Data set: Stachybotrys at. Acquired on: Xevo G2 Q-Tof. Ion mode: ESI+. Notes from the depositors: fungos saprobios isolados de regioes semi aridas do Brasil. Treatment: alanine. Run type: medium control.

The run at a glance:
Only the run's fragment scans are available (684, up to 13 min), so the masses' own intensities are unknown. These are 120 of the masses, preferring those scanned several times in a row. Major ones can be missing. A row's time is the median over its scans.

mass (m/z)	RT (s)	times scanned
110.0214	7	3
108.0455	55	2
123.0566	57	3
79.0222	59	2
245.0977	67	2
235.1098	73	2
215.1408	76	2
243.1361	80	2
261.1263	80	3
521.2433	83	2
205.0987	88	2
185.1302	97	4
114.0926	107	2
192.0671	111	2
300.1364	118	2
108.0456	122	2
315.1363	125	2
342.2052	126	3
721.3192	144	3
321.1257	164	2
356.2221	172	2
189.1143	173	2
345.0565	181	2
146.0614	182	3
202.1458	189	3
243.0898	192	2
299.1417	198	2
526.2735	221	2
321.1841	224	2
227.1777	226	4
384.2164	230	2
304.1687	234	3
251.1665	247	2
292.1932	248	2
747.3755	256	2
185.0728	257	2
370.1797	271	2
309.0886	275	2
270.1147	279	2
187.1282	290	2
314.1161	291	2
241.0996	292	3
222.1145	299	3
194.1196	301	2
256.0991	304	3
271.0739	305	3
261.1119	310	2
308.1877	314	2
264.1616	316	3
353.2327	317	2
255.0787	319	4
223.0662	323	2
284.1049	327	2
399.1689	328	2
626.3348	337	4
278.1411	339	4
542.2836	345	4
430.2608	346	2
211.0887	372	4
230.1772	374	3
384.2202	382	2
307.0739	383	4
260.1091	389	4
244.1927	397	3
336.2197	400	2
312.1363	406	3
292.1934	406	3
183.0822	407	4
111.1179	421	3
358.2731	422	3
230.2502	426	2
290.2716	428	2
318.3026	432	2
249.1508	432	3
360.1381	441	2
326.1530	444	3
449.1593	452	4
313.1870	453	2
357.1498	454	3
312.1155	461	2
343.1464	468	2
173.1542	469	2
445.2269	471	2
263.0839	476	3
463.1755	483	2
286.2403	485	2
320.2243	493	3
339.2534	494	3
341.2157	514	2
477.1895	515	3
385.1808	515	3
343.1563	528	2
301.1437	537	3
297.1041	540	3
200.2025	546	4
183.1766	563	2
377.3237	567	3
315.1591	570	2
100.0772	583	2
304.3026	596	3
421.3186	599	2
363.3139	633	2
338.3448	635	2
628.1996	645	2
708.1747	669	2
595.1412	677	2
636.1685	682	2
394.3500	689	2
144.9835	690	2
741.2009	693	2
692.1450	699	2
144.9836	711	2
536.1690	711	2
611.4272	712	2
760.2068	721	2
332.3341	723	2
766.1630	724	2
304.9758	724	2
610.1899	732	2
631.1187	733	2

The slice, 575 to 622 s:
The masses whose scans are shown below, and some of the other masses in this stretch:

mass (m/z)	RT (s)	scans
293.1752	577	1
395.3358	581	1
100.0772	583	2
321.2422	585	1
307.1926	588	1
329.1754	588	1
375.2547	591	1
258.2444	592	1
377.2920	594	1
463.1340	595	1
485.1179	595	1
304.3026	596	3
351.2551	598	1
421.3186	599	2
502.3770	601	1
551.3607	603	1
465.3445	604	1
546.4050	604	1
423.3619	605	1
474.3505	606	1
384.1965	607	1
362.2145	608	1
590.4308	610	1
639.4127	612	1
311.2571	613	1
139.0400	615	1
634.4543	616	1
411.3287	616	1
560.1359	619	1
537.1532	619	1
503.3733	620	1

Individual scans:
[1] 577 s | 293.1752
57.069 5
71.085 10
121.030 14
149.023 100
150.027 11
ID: Ion C15H26NaO4+, likely [M+Na]+ of C15H26O4; structure open.

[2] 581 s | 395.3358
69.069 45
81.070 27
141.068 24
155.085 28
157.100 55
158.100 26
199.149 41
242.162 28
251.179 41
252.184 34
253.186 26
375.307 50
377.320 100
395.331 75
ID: Ion formula probably C28H43O+.

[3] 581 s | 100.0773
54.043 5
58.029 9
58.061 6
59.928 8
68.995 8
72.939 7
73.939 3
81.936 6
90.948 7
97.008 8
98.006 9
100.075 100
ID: Composition C5H10NO+; not identified further. This scan alone may not settle the call.

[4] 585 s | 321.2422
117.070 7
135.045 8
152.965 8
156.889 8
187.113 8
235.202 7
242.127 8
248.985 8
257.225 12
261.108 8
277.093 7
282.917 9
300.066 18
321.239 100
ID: Composition C18H34NaO3+; not identified further. Another ion of the same compound would help confirm this.

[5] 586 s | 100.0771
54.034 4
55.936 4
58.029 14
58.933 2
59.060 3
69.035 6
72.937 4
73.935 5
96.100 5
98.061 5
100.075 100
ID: Composition C5H10NO+; not identified further.

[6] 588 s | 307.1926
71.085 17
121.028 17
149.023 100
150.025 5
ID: Ion C18H27O4+, likely [M+H]+ of C18H26O4; structure open. Confidence 0.91.
Peak formulas, by exact mass: 149.023 C8H5O3+ | 121.028 C7H5O2+ | 71.085 C5H11+

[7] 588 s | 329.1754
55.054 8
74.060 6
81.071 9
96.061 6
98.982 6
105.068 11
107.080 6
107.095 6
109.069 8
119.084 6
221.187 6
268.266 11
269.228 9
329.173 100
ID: Comes out with scan 6, and the two masses fit one molecule, C18H26O4, as [M+H]+ there and [M+Na]+ here. That would make the ion C18H26NaO4+.

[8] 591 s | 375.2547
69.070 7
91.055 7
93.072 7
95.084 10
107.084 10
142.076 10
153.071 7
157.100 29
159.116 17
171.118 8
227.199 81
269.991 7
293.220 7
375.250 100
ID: Composition C23H35O4+; not identified further. This scan alone may not settle the call. Confidence 0.94.
Peak formulas, by exact mass: 375.250 precursor | 227.199 C14H27O2+ | 159.116 C12H15+ | 157.100 C12H13+ | 107.084 C8H11+ | 91.055 C7H7+ | 69.070 C5H9+

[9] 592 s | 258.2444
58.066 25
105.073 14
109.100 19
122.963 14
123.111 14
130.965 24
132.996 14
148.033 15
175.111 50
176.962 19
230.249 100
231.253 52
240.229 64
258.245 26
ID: No formula scored well. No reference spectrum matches.

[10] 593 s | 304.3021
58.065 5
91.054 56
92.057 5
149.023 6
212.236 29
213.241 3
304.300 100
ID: Benzododecinium, CCCCCCCCCCCC[N+](C)(C)Cc1ccccc1 or a close isomer (C21H38N, [M]+). Confidence 0.94.
Peak formulas, by exact mass: 304.300 precursor | 212.236 C14H30N+ | 91.054 C7H7+ | 58.065 C3H8N+

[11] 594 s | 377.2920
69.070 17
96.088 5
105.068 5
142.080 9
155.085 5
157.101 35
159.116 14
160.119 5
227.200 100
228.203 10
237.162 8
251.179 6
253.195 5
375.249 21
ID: [M+H]+ of C20H40O6; probably 2-[2-[2-(2-hydroxyethoxy)ethoxy]ethoxy]ethyl dodecanoate, CCCCCCCCCCCC(=O)OCCOCCOCCOCCO or a near isomer. Confidence 0.70.
Peak formulas, by exact mass: 227.200 C14H27O2+ | 159.116 C12H15+ | 157.101 C12H13+ | 155.085 C12H11+ | 69.070 C5H9+

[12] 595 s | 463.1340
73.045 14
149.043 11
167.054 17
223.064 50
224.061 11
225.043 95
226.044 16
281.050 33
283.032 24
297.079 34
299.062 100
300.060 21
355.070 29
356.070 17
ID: No formula scored well. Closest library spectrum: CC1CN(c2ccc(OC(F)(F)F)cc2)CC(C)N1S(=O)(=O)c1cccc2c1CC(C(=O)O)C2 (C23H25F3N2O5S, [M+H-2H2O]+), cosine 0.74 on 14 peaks; too weak to name it.

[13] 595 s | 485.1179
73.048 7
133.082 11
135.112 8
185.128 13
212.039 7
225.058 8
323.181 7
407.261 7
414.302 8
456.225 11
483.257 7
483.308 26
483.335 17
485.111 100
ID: Ion formula probably C23H21F3N2NaO3S+. Another ion of the same compound would help confirm this.

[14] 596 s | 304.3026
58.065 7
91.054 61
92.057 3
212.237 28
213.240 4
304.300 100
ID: Benzododecinium, CCCCCCCCCCCC[N+](C)(C)Cc1ccccc1 or a close isomer (C21H38N, [M]+). Confidence 0.96.
Peak formulas, by exact mass: 304.300 precursor | 212.237 C14H30N+ | 91.054 C7H7+ | 58.065 C3H8N+

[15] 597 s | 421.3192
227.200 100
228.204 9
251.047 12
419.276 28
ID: Ion formula probably C22H45O7+. This scan alone may not settle the call. Confidence 0.76.
Chance of each structure for C22H44O7 [M+H]+: CCCCCCCCCCCC(=O)OCCOCCOCCOCCOCCO: 0.27 | none of these: 0.73
Peak formulas, by exact mass: 227.200 C14H27O2+

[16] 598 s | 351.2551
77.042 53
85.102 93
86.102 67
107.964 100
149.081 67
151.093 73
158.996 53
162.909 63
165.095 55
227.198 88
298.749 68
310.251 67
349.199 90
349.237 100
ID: Low-mass fragments fit 85.102 C6H13+. No formula scored well. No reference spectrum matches.

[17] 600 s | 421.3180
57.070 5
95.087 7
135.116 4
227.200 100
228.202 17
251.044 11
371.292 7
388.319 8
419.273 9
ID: Ion formula probably C22H45O7+. This scan alone may not settle the call. Confidence 0.78.
Chance of each structure for C22H44O7 [M+H]+: CCCCCCCCCCCC(=O)OCCOCCOCCOCCOCCO: 0.27 | none of these: 0.73
Peak formulas, by exact mass: 227.200 C14H27O2+ | 135.116 C10H15+ | 57.070 C4H9+

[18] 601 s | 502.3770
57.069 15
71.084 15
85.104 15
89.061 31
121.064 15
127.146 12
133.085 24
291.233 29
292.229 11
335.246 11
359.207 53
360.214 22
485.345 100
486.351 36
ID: Losses from the precursor: NH3 to 485.345. Low-mass fragments fit 71.084 C5H11+, 57.069 C4H9+. No formula scored well. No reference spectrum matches.

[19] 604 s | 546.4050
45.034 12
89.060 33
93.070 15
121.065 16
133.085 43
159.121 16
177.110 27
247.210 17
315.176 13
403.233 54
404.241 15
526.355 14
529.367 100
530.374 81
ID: Ion formula probably C29H56NO8+.

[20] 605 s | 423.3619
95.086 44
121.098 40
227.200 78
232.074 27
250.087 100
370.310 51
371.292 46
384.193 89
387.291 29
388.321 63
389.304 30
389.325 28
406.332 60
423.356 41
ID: Losses from the precursor: NH3 to 406.332, H2O + NH3 to 388.321. No formula scored well. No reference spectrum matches.

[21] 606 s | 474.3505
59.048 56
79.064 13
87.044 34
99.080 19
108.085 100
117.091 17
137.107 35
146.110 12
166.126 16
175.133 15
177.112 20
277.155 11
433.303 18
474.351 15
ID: Low-mass fragments fit 137.107 C8H13N2+, 87.044 C4H7O2+, 59.048 C3H7O+. No formula scored well. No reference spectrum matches.

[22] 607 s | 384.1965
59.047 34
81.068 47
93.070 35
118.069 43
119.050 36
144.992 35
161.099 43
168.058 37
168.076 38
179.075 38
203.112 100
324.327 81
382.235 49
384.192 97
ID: Composition C24H27NNaO2+; not identified further. Another ion of the same compound would help confirm this. Much of the strong signal is not assigned to this ion.

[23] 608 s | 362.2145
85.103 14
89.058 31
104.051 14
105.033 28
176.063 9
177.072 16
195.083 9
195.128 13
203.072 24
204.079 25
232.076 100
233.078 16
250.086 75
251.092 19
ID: Tentatively Octocrylene, CCCCC(CC)COC(=O)C(C#N)=C(c1ccccc1)c1ccccc1 (C24H27NO2, [M+H]+). Confidence 0.61.
Chance of each structure for C24H27NO2 [M+H]+: Octocrylene, CCCCC(CC)COC(=O)C(C#N)=C(c1ccccc1)c1ccccc1: 0.61 | none of these: 0.39
Peak formulas, by exact mass: 250.086 C16H12NO2+ | 232.076 C16H10NO+ | 204.079 C15H10N+ | 203.072 C15H9N+• | 105.033 C7H5O+

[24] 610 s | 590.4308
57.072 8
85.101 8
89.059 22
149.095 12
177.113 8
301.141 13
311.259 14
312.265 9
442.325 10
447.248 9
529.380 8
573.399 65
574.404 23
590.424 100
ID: Ion formula probably C31H60NO9+. This scan alone may not settle the call. Confidence 0.77.
Peak formulas, by exact mass: 590.424 precursor | 573.399 C31H57O9+ | 301.141 C18H21O4+ | 149.095 C10H13O+ | 85.101 C6H13+

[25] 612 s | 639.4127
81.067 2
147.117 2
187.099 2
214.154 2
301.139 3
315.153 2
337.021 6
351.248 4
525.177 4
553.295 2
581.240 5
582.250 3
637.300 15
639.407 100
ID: Ion formula probably C33H60NaO10+. Another ion of the same compound would help confirm this.

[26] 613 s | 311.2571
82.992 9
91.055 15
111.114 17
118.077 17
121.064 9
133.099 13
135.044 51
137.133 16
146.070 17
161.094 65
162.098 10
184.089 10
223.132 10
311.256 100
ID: Low-mass fragments fit 137.133 C10H17+, 91.055 C7H7+. Commonly read as 91.055 (benzyl or tropylium), though other structures fit. No formula scored well. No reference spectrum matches.

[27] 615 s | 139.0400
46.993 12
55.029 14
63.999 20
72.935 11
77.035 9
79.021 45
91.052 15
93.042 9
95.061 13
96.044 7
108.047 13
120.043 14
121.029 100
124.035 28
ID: Ion C7H7O3+, likely [M+H]+ of C7H6O3; structure open. Much of the strong signal is not assigned to this ion.

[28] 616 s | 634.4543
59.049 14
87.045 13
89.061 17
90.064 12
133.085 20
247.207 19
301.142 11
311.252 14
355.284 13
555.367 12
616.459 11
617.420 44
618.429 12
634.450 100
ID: Ion formula probably C33H64NO10+. This scan alone may not settle the call.

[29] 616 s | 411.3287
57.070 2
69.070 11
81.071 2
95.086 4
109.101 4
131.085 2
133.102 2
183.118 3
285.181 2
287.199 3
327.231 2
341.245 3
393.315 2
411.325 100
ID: Ion C28H43O2+, likely [M+H]+ of C28H42O2; structure open. Confidence 0.72.
Chance of each structure for C28H42O2 [M+H]+: cyathisterone, CC(C)C(C)C=CC(C)C1CCC2C3=CC(=O)C4CC(=O)CCC4(C)C3CCC21C: 0.19 | CC(C)C(C)C=CC(C)C1CCC2C3=C(CCC21C)C1(C)CCC(O)CC1=CC3=O: 0.07 | none of these: 0.74
Peak formulas, by exact mass: 411.325 precursor | 393.315 C28H41O+ | 341.245 C23H33O2+ | 327.231 C22H31O2+ | 287.199 C19H27O2+ | 131.085 C10H11+ | 109.101 C8H13+ | 95.086 C7H11+ | 69.070 C5H9+ | 57.070 C4H9+

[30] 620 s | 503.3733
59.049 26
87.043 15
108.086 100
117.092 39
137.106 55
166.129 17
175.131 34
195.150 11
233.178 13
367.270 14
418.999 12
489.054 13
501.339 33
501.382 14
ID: Low-mass fragments fit 137.106 C8H13N2+, 87.043 C4H7O2+, 59.049 C3H7O+. No formula scored well. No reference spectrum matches.

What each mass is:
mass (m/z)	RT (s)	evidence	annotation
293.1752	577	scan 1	probably C15H26O4 [M+Na]+
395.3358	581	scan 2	tentatively C28H43O+
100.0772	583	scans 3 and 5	probably C5H10NO+
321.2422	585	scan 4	probably C18H34NaO3+
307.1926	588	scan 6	probably C18H26O4 [M+H]+
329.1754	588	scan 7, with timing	probably [M+Na]+ of the molecule that gives 307.1926 (C18H26O4)
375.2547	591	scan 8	probably C23H35O4+
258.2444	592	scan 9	no label
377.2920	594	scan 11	likely 2-[2-[2-(2-hydroxyethoxy)ethoxy]ethoxy]ethyl dodecanoate or an isomer, C20H40O6 [M+H]+, usually a lab contaminant
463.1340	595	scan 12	no label
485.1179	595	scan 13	tentatively C23H21F3N2NaO3S+
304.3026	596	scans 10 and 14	Benzododecinium or an isomer, C21H38N [M]+, usually a lab contaminant
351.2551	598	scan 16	no label
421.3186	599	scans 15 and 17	tentatively C22H45O7+
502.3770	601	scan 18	no label
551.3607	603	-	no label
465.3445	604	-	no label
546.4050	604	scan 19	tentatively C29H56NO8+
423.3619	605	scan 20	no label
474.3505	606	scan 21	no label
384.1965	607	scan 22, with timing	probably [M+Na]+ of the molecule that gives 362.2145 (tentatively Octocrylene), usually a lab contaminant
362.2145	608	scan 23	tentatively Octocrylene, C24H27NO2 [M+H]+, usually a lab contaminant
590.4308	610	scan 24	tentatively C31H60NO9+
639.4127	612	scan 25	tentatively C33H60NaO10+
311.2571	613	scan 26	no label
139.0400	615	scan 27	probably C7H6O3 [M+H]+ (the spectrum may be mixed)
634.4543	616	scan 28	tentatively C33H64NO10+
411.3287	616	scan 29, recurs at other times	probably C28H42O2 [M+H]+ (perhaps background, or a peak's tail)
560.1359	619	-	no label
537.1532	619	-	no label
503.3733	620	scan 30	no label

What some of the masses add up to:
- At 588 s, 2 masses probably come from one molecule, C18H26O4: 307.1926 [M+H]+ and 329.1754 [M+Na]+.
- At 608 s, 2 masses probably come from one molecule, tentatively Octocrylene (C24H27NO2), usually a lab contaminant: 362.2145 [M+H]+ and 384.1965 [M+Na]+.